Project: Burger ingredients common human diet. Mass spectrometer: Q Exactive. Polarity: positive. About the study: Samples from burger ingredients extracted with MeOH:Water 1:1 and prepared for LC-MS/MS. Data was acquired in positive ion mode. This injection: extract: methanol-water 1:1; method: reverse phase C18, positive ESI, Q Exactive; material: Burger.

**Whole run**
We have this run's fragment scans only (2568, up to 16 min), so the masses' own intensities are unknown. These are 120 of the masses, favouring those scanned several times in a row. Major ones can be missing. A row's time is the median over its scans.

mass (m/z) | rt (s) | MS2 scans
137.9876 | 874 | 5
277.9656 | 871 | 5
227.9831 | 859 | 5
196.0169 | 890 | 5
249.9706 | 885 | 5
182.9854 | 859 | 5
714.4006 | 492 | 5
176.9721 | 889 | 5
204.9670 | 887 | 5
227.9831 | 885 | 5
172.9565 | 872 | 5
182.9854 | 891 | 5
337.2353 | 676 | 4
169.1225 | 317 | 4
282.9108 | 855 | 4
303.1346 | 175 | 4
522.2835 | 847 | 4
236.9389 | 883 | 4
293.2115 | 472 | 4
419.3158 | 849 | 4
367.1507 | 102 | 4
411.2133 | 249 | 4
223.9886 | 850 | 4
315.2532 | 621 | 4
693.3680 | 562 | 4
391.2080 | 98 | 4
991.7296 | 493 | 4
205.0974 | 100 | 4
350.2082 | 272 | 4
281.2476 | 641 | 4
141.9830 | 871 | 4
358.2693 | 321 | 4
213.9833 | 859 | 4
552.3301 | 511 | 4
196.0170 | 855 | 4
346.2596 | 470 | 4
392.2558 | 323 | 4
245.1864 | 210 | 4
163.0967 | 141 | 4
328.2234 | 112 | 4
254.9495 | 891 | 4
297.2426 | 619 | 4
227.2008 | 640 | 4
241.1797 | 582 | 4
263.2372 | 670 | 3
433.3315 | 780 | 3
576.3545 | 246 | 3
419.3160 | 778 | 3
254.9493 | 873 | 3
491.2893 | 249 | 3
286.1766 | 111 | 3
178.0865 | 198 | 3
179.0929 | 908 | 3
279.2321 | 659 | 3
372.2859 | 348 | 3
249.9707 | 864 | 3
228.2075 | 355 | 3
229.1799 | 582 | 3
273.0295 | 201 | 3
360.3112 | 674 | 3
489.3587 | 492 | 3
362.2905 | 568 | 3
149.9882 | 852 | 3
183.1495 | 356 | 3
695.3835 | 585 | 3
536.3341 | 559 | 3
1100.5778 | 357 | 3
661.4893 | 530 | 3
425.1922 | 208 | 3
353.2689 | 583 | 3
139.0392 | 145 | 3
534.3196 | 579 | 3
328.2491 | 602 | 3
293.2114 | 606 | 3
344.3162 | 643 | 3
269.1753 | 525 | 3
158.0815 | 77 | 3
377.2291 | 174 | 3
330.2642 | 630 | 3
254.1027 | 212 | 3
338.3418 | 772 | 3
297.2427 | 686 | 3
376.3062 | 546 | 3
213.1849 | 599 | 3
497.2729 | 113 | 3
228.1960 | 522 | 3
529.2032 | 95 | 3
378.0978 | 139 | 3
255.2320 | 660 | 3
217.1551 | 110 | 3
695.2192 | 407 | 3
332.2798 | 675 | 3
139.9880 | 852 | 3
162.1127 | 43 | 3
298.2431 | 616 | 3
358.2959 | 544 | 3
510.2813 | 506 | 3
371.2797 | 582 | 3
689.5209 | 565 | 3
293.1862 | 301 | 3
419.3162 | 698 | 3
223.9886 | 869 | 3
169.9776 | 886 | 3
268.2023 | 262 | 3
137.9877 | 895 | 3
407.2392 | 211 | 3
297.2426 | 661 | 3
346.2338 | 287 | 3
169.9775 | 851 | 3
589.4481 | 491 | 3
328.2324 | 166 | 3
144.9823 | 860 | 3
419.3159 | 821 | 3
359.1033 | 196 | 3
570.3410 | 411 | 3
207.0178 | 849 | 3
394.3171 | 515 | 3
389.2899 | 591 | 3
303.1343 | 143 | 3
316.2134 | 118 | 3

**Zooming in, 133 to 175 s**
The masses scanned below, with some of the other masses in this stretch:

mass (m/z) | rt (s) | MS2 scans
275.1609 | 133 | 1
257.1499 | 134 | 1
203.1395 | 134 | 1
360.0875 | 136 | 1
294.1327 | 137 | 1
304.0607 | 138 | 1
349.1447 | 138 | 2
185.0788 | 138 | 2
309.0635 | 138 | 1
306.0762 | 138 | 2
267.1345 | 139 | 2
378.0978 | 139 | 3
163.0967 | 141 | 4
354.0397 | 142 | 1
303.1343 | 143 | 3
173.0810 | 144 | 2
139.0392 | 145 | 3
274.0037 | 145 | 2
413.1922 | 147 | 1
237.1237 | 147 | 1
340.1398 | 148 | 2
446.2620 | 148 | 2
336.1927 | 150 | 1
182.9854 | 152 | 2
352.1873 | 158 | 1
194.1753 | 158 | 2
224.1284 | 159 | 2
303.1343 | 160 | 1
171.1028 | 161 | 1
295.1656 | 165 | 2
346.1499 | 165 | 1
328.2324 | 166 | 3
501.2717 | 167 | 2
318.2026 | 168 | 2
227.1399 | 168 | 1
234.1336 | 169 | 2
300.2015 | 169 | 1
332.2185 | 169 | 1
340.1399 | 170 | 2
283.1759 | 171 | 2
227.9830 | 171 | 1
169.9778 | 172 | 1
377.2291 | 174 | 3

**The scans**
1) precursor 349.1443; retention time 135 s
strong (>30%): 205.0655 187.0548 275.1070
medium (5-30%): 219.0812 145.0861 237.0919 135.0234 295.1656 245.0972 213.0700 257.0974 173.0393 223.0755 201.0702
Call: Tentative formulas, best first: C22H21O4+, score 0.90. If C22H21O4+: assigned product ions: 275.1070 C19H15O2+, 257.0974 C19H13O+, 245.0972 C18H13O+, 237.0919 C16H13O2+, 223.0755 C15H11O2+, 219.0812 C16H11O+, 213.0700 C17H9+, 205.0655 C15H9O+, 201.0702 C16H9+, 145.0861 C7H13O3+.

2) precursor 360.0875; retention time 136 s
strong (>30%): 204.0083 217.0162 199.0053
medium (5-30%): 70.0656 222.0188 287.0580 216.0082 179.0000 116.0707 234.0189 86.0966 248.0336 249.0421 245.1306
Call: Small ions: 116.0707 C5H10NO2+, 86.0966 C5H12N+, 70.0656 C4H8N+. Often a marker: 70.0656 (proline immonium); isomers are possible.

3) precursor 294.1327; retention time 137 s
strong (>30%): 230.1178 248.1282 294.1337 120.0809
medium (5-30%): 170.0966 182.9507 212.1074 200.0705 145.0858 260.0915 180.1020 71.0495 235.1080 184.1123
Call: Neutral losses: CH2O2 to 248.1282. Tentative formulas, best first: C15H20NO5+, score 0.64. Top candidate: [M+H]+ of C15H19NO5. If C15H20NO5+: fragments: 260.0915 C14H14NO4+, 248.1282 C14H18NO3+, 230.1178 C14H16NO2+, 212.1074 C14H14NO+, 200.0705 C12H10NO2+, 184.1123 C13H14N+, 180.1020 C10H14NO2+, 170.0966 C12H12N+, 145.0858 C7H13O3+, 120.0809 C8H10N+, 71.0495 C4H7O+. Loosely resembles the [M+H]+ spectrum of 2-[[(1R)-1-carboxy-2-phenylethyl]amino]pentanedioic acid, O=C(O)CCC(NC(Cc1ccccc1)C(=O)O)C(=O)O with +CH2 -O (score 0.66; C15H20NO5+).

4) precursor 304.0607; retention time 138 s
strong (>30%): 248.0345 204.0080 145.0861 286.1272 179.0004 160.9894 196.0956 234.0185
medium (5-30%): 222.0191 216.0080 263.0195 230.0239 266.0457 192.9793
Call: Small ions: 145.0861 C7H13O3+.

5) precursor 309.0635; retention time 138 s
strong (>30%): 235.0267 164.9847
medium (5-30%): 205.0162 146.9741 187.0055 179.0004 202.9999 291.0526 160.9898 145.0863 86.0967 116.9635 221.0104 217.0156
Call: Best formula C13H13N2O5P as [M+H]+; not identified further.
Assigned peaks:
  291.0526 C13H12N2O4P+ (H2O lost)
  235.0267 C10H8N2O3P+ (C3H6O2 lost)
  221.0104 C9H6N2O3P+ (C4H8O2 lost)

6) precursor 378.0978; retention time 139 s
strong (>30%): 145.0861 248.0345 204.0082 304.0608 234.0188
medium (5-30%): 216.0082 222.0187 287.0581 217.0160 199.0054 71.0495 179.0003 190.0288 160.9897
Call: Small ions: 145.0861 C7H13O3+, 71.0495 C4H7O+. Tentative formulas, best first: C13H20N3O8S+, score 0.13.

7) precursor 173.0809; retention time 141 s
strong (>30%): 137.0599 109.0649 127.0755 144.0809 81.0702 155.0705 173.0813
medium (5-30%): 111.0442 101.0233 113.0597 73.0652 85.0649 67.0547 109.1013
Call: The ion is C8H13O4+. (p = 1.00).
Assigned peaks:
  173.0813 C8H13O4+ (precursor)
  155.0705 C8H11O3+ (H2O lost)
  137.0599 C8H9O2+ (2 H2O lost)
  127.0755 C7H11O2+ (CH2O2 lost)
  113.0597 C6H9O2+ (C2H4O2 lost)
  111.0442 C6H7O2+ (C2H6O2 lost)
  109.0649 C7H9O+ (CH2O2 + H2O lost)
  101.0233 C4H5O3+ (C4H8O lost)
  85.0649 C5H9O+ (C3H4O3 lost)
  81.0702 C6H9+ (C2H4O4 lost)
  73.0652 C4H9O+ (C4H4O3 lost)
  67.0547 C5H7+ (C3H6O4 lost)

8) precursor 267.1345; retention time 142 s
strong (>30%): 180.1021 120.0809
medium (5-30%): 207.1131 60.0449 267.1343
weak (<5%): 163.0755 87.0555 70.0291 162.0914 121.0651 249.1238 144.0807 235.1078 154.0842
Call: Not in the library, but it fragments like 3-hydroxypentanoyl phenylalanine (CCC(O)CC(=O)NC(Cc1ccccc1)C(=O)O) offset by +0.9952 = +N -CH. Likely C13H18N2O4, observed as [M+H]+. Treat the relationship as a lead only.
Assigned peaks:
  267.1343 C13H19N2O4+ (precursor)
  235.1078 C12H15N2O3+ (CH4O lost)
  207.1131 C11H15N2O2+ (C2H4O2 lost)
  180.1021 C10H14NO2+ (C3H5NO2 lost)
  163.0755 C10H11O2+ (C3H8N2O2 lost)
  121.0651 C8H9O+ (C5H10N2O3 lost)
  120.0809 C8H10N+ (C5H9NO4 lost)
  60.0449 C2H6NO+

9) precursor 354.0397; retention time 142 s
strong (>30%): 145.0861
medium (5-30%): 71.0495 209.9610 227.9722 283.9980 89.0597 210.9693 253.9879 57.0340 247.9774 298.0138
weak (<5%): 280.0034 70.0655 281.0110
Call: Small ions: 145.0861 C7H13O3+, 89.0597 C4H9O2+, 71.0495 C4H7O+, 57.0340 C3H5O+.

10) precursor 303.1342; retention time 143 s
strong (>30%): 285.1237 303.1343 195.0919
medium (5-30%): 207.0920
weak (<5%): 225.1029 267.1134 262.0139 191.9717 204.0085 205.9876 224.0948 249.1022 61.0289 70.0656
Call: Likely formula C16H18N2O4 ([M+H]+, ion C16H19N2O4+). (p = 0.97).
Possible structures for C16H18N2O4 [M+H]+ (probability):
  0.52 Aspergillspin B, OCC(O)C(O)CC(O)c1nccc2c1[nH]c1ccccc12
  0.48 something else
Assigned peaks:
  303.1343 C16H19N2O4+ (precursor)
  285.1237 C16H17N2O3+ (H2O lost)
  267.1134 C16H15N2O2+ (2 H2O lost)
  225.1029 C14H13N2O+ (C2H6O3 lost)
  207.0920 C14H11N2+
  195.0919 C13H11N2+ (C3H8O4 lost)

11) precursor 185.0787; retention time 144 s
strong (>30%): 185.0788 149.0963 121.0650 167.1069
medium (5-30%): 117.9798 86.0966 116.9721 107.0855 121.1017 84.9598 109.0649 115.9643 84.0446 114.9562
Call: Likely inorganic or metal-containing ion. This scan alone may not settle the call. (p = 0.78)

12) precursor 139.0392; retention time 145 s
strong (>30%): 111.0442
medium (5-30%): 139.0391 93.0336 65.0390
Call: [M+H]+ of C7H6O3; a weak lead is 3,4-Dihydroxybenzaldehyde, O=Cc1ccc(O)c(O)c1 or something close to it. (p = 0.53).
Possible structures for C7H6O3 [M+H]+ (probability):
  0.35 3,4-Dihydroxybenzaldehyde, O=Cc1ccc(O)c(O)c1
  0.06 2,5-Dihydroxybenzaldehyde, O=Cc1cc(O)ccc1O
  0.06 2,3-Dihydroxybenzaldehyde, O=Cc1cccc(O)c1O
  0.53 something else
Assigned peaks:
  139.0391 C7H7O3+ (precursor)
  111.0442 C6H7O2+ (CO lost)
  93.0336 C6H5O+ (CH2O2 lost)
  65.0390 C5H5+ (C2H2O3 lost)

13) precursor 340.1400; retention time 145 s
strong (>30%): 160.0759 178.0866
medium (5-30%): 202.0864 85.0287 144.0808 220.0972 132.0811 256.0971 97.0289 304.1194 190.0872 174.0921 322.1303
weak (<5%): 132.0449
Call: Likely formula C16H21NO7 ([M+H]+, ion C16H22NO7+). (p = 0.99).
Possible structures for C16H21NO7 [M+H]+ (probability):
  0.32 OCC1OC(N2c3ccccc3C3(O)CCOC23)C(O)C(O)C1O
  0.68 something else
Assigned peaks:
  304.1194 C16H18NO5+ (2 H2O lost)
  256.0971 C15H14NO3+
  220.0972 C12H14NO3+ (C4H8O4 lost)
  202.0864 C12H12NO2+ (C4H10O5 lost)
  190.0872 C11H12NO2+ (C5H10O5 lost)
  178.0866 C10H12NO2+ (C6H10O5 lost)
  174.0921 C11H12NO+ (C5H10O6 lost)
  160.0759 C10H10NO+ (C6H12O6 lost)
  144.0808 C10H10N+ (C6H12O7 lost)
  132.0811 C9H10N+
  132.0449 C8H6NO+
  97.0289 C5H5O2+
  85.0287 C4H5O2+

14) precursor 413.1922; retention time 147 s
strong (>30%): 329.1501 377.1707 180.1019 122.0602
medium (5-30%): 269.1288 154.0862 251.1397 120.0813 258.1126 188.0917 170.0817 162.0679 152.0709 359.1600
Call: Ion formula probably C19H29N2O8+. (p = 0.75).
Assigned peaks:
  377.1707 C19H25N2O6+ (2 H2O lost)
  359.1600 C19H23N2O5+ (3 H2O lost)
  329.1501 C18H21N2O4+
  269.1288 C16H17N2O2+
  251.1397 C13H19N2O3+ (C6H10O5 lost)
  188.0917 C8H14NO4+
  180.1019 C10H14NO2+
  170.0817 C8H12NO3+
  162.0679 C10H10O2+•
  154.0862 C8H12NO2+
  152.0709 C8H10NO2+
  122.0602 C7H8NO+
  120.0813 C8H10N+

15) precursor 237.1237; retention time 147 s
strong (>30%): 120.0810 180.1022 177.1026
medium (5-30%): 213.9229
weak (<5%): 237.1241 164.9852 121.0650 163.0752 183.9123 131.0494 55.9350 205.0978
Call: [M+H]+ of C12H16N2O3; probably methyl (2S)-2-[(2-aminoacetyl)amino]-3-phenylpropanoate, COC(=O)C(Cc1ccccc1)NC(=O)CN or a near isomer. (p = 0.75). Likely class: Carboxylic acids and derivatives.
Assigned peaks:
  237.1241 C12H17N2O3+ (precursor)
  180.1022 C10H14NO2+ (C2H3NO lost)
  177.1026 C10H13N2O+ (C2H4O2 lost)
  120.0810 C8H10N+ (C4H7NO3 lost)

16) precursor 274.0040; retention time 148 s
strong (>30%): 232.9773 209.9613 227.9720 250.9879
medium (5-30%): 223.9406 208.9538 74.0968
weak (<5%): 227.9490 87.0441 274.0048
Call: Likely inorganic or metal-containing ion. (p = 0.80)

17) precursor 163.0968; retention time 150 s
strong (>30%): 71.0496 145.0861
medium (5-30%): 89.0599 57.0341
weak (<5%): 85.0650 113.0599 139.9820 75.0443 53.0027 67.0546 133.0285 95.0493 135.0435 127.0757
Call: Likely 1-butyrylglycerol, CCCC(=O)OCC(O)CO (C7H14O4, [M+H]+). (p = 0.77).
Possible structures for C7H14O4 [M+H]+ (probability):
  0.77 1-butyrylglycerol, CCCC(=O)OCC(O)CO
  0.23 something else
Assigned peaks:
  145.0861 C7H13O3+ (H2O lost)
  89.0599 C4H9O2+ (*OC(=O)CCC)
  85.0650 C5H9O+ (C2H6O3 lost)
  71.0496 C4H7O+ (*C(=O)CCC)
  57.0341 C3H5O+ (C4H10O3 lost)

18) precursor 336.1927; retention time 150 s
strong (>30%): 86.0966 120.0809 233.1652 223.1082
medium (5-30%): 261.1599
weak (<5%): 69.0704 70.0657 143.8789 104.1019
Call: [M+H]+ of C17H25N3O4; a weak lead is Leu-Phe-Gly, CC(C)CC(N)C(=O)NC(Cc1ccccc1)C(=O)NCC(=O)O or something close to it. (p = 0.52).
Possible structures for C17H25N3O4 [M+H]+ (probability):
  0.38 Leu-Phe-Gly, CC(C)CC(N)C(=O)NC(Cc1ccccc1)C(=O)NCC(=O)O
  0.07 Ile-Phe-Gly, CCC(C)C(N)C(=O)NC(Cc1ccccc1)C(=O)NCC(=O)O
  0.55 something else
Assigned peaks:
  261.1599 C15H21N2O2+ (C2H5NO2 lost)
  233.1652 C14H21N2O+ (C3H5NO3 lost)
  223.1082 C11H15N2O3+ (C6H11NO lost)
  120.0809 C8H10N+
  86.0966 C5H12N+

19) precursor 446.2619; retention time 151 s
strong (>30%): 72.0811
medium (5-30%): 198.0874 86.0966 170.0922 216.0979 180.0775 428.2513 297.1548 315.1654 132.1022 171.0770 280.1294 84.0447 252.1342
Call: Likely formula C19H35N5O7 ([M+H]+, ion C19H36N5O7+). (p = 0.99).
Assigned peaks:
  428.2513 C19H34N5O6+ (H2O lost)
  315.1654 C13H23N4O5+ (C6H13NO2 lost)
  297.1548 C13H21N4O4+ (C6H15NO3 lost)
  252.1342 C12H18N3O3+ (C7H18N2O4 lost)
  216.0979 C8H14N3O4+
  198.0874 C8H12N3O3+
  180.0775 C8H10N3O2+
  171.0770 C7H11N2O3+
  170.0922 C7H12N3O2+
  132.1022 C6H14NO2+
  86.0966 C5H12N+
  84.0447 C4H6NO+
  72.0811 C4H10N+

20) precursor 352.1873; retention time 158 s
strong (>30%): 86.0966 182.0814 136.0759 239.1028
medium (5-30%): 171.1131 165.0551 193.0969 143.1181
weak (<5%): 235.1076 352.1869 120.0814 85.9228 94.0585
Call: Likely formula C17H25N3O5 ([M+H]+, ion C17H26N3O5+). (p = 0.97).
Possible structures for C17H25N3O5 [M+H]+ (probability):
  0.51 Leu-Gly-Tyr, CC(C)CC(N)C(=O)NCC(=O)NC(Cc1ccc(O)cc1)C(=O)O
  0.07 Ile-Gly-Tyr, CCC(C)C(N)C(=O)NCC(=O)NC(Cc1ccc(O)cc1)C(=O)O
  0.04 Gly-Leu-Tyr, CC(C)CC(NC(=O)CN)C(=O)NC(Cc1ccc(O)cc1)C(=O)O
  0.38 something else
Assigned peaks:
  352.1869 C17H26N3O5+ (precursor)
  239.1028 C11H15N2O4+ (C6H11NO lost)
  235.1076 C12H15N2O3+ (C5H11NO2 lost)
  193.0969 C10H13N2O2+ (C7H13NO3 lost)
  182.0814 C9H12NO3+ (C8H14N2O2 lost)
  171.1131 C8H15N2O2+ (C9H11NO3 lost)
  165.0551 C9H9O3+ (C8H17N3O2 lost)
  143.1181 C7H15N2O+
  136.0759 C8H10NO+
  86.0966 C5H12N+

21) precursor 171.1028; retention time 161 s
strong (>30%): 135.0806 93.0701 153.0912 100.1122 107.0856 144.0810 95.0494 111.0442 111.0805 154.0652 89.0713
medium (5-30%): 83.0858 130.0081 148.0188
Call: Neutral losses: H2O to 153.0912, 2 H2O to 135.0806, C2H4O2 to 111.0805, CH2O2 + H2O to 107.0856. Small ions: 144.0810 C10H10N+, 111.0805 C7H11O+, 111.0442 C6H7O2+, 107.0856 C8H11+, 95.0494 C6H7O+, 93.0701 C7H9+, 83.0858 C6H11+.

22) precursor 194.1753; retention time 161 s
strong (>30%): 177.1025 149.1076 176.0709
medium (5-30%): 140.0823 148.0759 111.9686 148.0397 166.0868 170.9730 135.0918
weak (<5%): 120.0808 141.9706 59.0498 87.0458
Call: No annotation.

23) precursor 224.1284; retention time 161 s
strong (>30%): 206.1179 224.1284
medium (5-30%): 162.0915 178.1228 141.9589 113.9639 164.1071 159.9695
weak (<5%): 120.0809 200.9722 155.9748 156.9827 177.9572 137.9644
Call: The ion is C12H18NO3+. (p = 1.00).
Assigned peaks:
  224.1284 C12H18NO3+ (precursor)
  206.1179 C12H16NO2+ (H2O lost)
  178.1228 C11H16NO+ (CH2O2 lost)
  164.1071 C10H14NO+ (C2H4O2 lost)
  162.0915 C10H12NO+ (C2H6O2 lost)
  120.0809 C8H10N+ (C4H8O3 lost)

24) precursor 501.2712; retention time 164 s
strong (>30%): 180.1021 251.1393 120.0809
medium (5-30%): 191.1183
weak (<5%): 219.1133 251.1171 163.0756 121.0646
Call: The ion is C26H37N4O6+. (p = 1.00).
Assigned peaks:
  251.1393 C13H19N2O3+
  191.1183 C11H15N2O+
  180.1021 C10H14NO2+
  120.0809 C8H10N+

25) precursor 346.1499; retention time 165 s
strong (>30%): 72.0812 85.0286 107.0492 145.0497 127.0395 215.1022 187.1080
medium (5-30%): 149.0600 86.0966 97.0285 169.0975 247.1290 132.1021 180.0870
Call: The ion is C15H24NO8+. (p = 0.96).
Assigned peaks:
  180.0870 C6H14NO5+ (C9H10O3 lost)
  149.0600 C9H9O2+ (C6H15NO6 lost)
  145.0497 C6H9O4+
  127.0395 C6H7O3+
  107.0492 C7H7O+
  97.0285 C5H5O2+
  85.0286 C4H5O2+

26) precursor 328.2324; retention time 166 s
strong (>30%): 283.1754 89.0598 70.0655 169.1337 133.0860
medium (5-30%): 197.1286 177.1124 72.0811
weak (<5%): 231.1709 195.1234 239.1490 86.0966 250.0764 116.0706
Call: Ion formula probably C14H34NO7+. (p = 0.72).
Assigned peaks:
  283.1754 C12H27O7+ (C2H7N lost)
  177.1124 C8H17O4+
  133.0860 C6H13O3+
  89.0598 C4H9O2+

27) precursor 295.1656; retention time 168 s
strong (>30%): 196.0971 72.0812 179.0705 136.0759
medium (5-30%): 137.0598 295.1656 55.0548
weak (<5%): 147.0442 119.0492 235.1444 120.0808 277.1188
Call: [M+H]+ of C15H22N2O4; a weak lead is COC(=O)C(Cc1ccc(O)cc1)NC(=O)C(N)C(C)C or something close to it. (p = 0.54).
Assigned peaks:
  295.1656 C15H23N2O4+ (precursor)
  196.0971 C10H14NO3+ (C5H9NO lost)
  179.0705 C10H11O3+ (C5H12N2O lost)
  147.0442 C9H7O2+ (C6H16N2O2 lost)
  137.0598 C8H9O2+ (C7H14N2O2 lost)
  136.0759 C8H10NO+ (C7H13NO3 lost)
  72.0812 C4H10N+
  55.0548 C4H7+

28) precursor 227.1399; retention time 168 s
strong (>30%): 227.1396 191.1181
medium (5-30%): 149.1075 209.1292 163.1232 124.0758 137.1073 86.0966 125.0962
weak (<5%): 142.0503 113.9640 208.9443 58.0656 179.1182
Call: Likely formula C11H18N2O3 ([M+H]+, ion C11H19N2O3+). (p = 0.94).
Possible structures for C11H18N2O3 [M+H]+ (probability):
  0.12 Cc1nc(C)c(CC(O)C(O)CO)nc1C (in silico)
  0.88 something else
Assigned peaks:
  227.1396 C11H19N2O3+ (precursor)
  209.1292 C11H17N2O2+ (H2O lost)
  191.1181 C11H15N2O+ (2 H2O lost)
  179.1182 C10H15N2O+ (CH4O2 lost)
  163.1232 C10H15N2+ (CH2O2 + H2O lost)
  149.1075 C9H13N2+ (C2H6O3 lost)
  142.0503 C6H8NO3+ (C5H11N lost)
  137.1073 C8H13N2+ (C3H6O3 lost)
  125.0962 C8H13O+ (C3H6N2O2 lost)
  124.0758 C7H10NO+ (C4H9NO2 lost)
  86.0966 C5H12N+ (C6H7NO3 lost)
  58.0656 C3H8N+ (C8H11NO3 lost)

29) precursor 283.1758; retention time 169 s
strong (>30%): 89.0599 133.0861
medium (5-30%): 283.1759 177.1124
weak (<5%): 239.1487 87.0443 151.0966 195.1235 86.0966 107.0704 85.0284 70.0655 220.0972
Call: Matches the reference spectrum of Hexaethylene glycol. Formula C12H26O7, ion [M+H]+, structure OCCOCCOCCOCCOCCOCCO.
Assigned peaks:
  283.1759 C12H27O7+ (precursor)
  239.1487 C10H23O6+ (C2H4O lost)
  195.1235 C8H19O5+ (*OCCOCCOCCOCCO)
  177.1124 C8H17O4+ (*CCOCCOCCOCCO)
  151.0966 C6H15O4+ (*OCCOCCOCCO)
  133.0861 C6H13O3+ (*CCOCCOCCO)
  89.0599 C4H9O2+ (*CCOCCO)
  87.0443 C4H7O2+

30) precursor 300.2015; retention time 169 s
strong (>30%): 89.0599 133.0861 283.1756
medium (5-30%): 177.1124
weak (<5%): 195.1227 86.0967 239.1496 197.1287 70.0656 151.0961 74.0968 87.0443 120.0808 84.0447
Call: Comes out with scan 29, and the two masses fit one molecule, C12H26O7, as [M+H]+ there and [M+NH4]+ here. Hexaethylene glycol, OCCOCCOCCOCCOCCOCCO; C12H26O7, [M+NH4]+. No standard was run. (p = 0.94). Likely class: Organooxygen compounds.
Possible structures for C12H26O7 [M+NH4]+ (probability):
  0.94 Hexaethylene glycol, OCCOCCOCCOCCOCCOCCO
  0.06 something else
Assigned peaks:
  283.1756 C12H27O7+ (NH3 lost)
  195.1227 C8H19O5+ (*OCCOCCOCCOCCO)
  133.0861 C6H13O3+ (*CCOCCOCCO)
  89.0599 C4H9O2+ (*CCOCCO)

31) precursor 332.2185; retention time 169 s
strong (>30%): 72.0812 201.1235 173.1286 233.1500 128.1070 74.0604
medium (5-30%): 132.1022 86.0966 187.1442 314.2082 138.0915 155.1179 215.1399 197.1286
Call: Likely formula C15H29N3O5 ([M+H]+, ion C15H30N3O5+). (p = 0.99).
Possible structures for C15H29N3O5 [M+H]+ (probability):
  0.16 Val-Thr-Leu, CC(C)CC(NC(=O)C(NC(=O)C(N)C(C)C)C(C)O)C(=O)O
  0.06 Val-Thr-Ile, CCC(C)C(NC(=O)C(NC(=O)C(N)C(C)C)C(C)O)C(=O)O
  0.78 something else
Assigned peaks:
  314.2082 C15H28N3O4+ (H2O lost)
  233.1500 C10H21N2O4+ (C5H9NO lost)
  215.1399 C10H19N2O3+ (C5H11NO2 lost)
  201.1235 C9H17N2O3+ (C6H13NO2 lost)
  197.1286 C10H17N2O2+ (C5H13NO3 lost)
  187.1442 C9H19N2O2+ (C6H11NO3 lost)
  173.1286 C8H17N2O2+ (C7H13NO3 lost)
  155.1179 C8H15N2O+ (C7H15NO4 lost)
  138.0915 C8H12NO+ (C7H18N2O4 lost)
  132.1022 C6H14NO2+
  128.1070 C7H14NO+
  86.0966 C5H12N+
  74.0604 C3H8NO+
  72.0812 C4H10N+

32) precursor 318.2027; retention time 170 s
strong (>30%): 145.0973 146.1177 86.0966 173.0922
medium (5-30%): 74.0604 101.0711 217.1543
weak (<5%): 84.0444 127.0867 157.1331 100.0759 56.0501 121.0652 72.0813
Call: Likely formula C14H27N3O5 ([M+H]+, ion C14H28N3O5+). (p = 0.99). Likely class: Polypeptides.
Assigned peaks:
  217.1543 C10H21N2O3+ (C4H7NO2 lost)
  173.0922 C7H13N2O3+ (C7H15NO2 lost)
  146.1177 C7H16NO2+ (C7H12N2O3 lost)
  145.0973 C6H13N2O2+ (C8H15NO3 lost)
  101.0711 C4H9N2O+
  86.0966 C5H12N+
  84.0444 C4H6NO+
  74.0604 C3H8NO+

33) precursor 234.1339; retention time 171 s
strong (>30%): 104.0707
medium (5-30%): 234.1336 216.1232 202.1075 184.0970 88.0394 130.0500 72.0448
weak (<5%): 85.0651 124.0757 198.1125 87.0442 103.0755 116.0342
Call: [M+H]+ of C10H19NO5; best candidate, uncertain: Methyl pantothenate, COC(=O)CCNC(=O)C(O)C(C)(C)CO. (p = 0.65).
Possible structures for C10H19NO5 [M+H]+ (probability):
  0.65 Methyl pantothenate, COC(=O)CCNC(=O)C(O)C(C)(C)CO
  0.35 something else
Assigned peaks:
  234.1336 C10H20NO5+ (precursor)
  216.1232 C10H18NO4+ (H2O lost)
  202.1075 C9H16NO4+ (CH4O lost)
  184.0970 C9H14NO3+
  130.0500 C5H8NO3+ (C5H12O2 lost)
  124.0757 C7H10NO+
  104.0707 C4H10NO2+ (C6H10O3 lost)
  88.0394 C3H6NO2+ (C7H14O3 lost)
  85.0651 C5H9O+ (C5H11NO4 lost)
  72.0448 C3H6NO+ (C7H14O4 lost)

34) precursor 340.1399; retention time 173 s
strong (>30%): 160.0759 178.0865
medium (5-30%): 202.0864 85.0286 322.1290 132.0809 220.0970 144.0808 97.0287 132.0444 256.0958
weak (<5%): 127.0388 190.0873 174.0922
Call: Likely formula C16H21NO7 ([M+H]+, ion C16H22NO7+). (p = 0.99).
Possible structures for C16H21NO7 [M+H]+ (probability):
  0.32 OCC1OC(N2c3ccccc3C3(O)CCOC23)C(O)C(O)C1O
  0.68 something else
Assigned peaks:
  322.1290 C16H20NO6+ (H2O lost)
  220.0970 C12H14NO3+ (C4H8O4 lost)
  202.0864 C12H12NO2+ (C4H10O5 lost)
  190.0873 C11H12NO2+ (C5H10O5 lost)
  178.0865 C10H12NO2+ (C6H10O5 lost)
  160.0759 C10H10NO+ (C6H12O6 lost)
  144.0808 C10H10N+ (C6H12O7 lost)
  132.0809 C9H10N+
  132.0444 C8H6NO+
  127.0388 C6H7O3+
  97.0287 C5H5O2+
  85.0286 C4H5O2+

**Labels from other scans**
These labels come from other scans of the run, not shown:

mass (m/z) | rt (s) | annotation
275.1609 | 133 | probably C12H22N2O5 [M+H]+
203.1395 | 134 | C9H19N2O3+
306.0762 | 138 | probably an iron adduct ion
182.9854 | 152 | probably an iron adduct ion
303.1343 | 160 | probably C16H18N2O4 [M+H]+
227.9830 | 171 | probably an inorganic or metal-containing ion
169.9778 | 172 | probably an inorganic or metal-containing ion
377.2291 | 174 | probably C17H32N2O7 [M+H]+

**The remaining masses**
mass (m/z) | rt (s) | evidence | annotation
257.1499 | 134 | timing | probably [M+H-H2O]+ of the molecule that gives 275.1609 (C12H22N2O5)
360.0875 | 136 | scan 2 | unlabelled
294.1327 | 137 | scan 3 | unlabelled
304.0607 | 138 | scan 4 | unlabelled
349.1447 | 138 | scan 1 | unlabelled
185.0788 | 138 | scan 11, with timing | probably [M+Na]+ of the molecule that gives 163.0967 (likely 1-butyrylglycerol)
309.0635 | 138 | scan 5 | probably C13H13N2O5P [M+H]+
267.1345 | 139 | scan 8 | probably C13H18N2O4 [M+H]+
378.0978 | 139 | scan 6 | unlabelled
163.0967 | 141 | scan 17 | likely 1-butyrylglycerol, C7H14O4 [M+H]+
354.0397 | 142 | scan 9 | unlabelled
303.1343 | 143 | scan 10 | probably C16H18N2O4 [M+H]+
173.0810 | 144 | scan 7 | C8H13O4+
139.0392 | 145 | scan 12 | tentatively 3,4-Dihydroxybenzaldehyde or an isomer, C7H6O3 [M+H]+
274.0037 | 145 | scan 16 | probably an inorganic or metal-containing ion
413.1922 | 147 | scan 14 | tentatively C19H29N2O8+
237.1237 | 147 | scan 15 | likely methyl (2S)-2-[(2-aminoacetyl)amino]-3-phenylpropanoate or an isomer, C12H16N2O3 [M+H]+
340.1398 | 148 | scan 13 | probably C16H21NO7 [M+H]+
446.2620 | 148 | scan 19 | probably C19H35N5O7 [M+H]+
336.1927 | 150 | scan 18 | tentatively Leu-Phe-Gly or an isomer, C17H25N3O4 [M+H]+
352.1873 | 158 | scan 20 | probably C17H25N3O5 [M+H]+
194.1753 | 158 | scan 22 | unlabelled
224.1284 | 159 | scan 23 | C12H18NO3+
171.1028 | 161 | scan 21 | unlabelled
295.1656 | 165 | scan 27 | tentatively COC(=O)C(Cc1ccc(O)cc1)NC(=O)C(N)C(C)C or an isomer, C15H22N2O4 [M+H]+
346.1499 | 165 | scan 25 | C15H24NO8+
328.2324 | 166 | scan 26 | tentatively C14H34NO7+
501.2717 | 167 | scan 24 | C26H37N4O6+
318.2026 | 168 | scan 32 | probably C14H27N3O5 [M+H]+
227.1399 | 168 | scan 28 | probably C11H18N2O3 [M+H]+
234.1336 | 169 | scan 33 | tentatively Methyl pantothenate, C10H19NO5 [M+H]+
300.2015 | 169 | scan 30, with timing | probably [M+NH4]+ of the molecule that gives 283.1759 (putatively Hexaethylene glycol), usually a lab contaminant
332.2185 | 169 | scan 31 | probably C15H29N3O5 [M+H]+
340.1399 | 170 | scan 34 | probably C16H21NO7 [M+H]+
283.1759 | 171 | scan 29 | putatively Hexaethylene glycol, C12H26O7 [M+H]+, usually a lab contaminant

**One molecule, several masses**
- At 133 s, 2 masses probably come from one molecule, C12H22N2O5: 275.1609 [M+H]+ and 257.1499 [M+H-H2O]+.
- At 141 s, 2 masses probably come from one molecule, likely 1-butyrylglycerol (C7H14O4): 163.0967 [M+H]+ and 185.0788 [M+Na]+.
- At 171 s, 2 masses probably come from one molecule, putatively Hexaethylene glycol (C12H26O7), usually a lab contaminant: 283.1759 [M+H]+ and 300.2015 [M+NH4]+.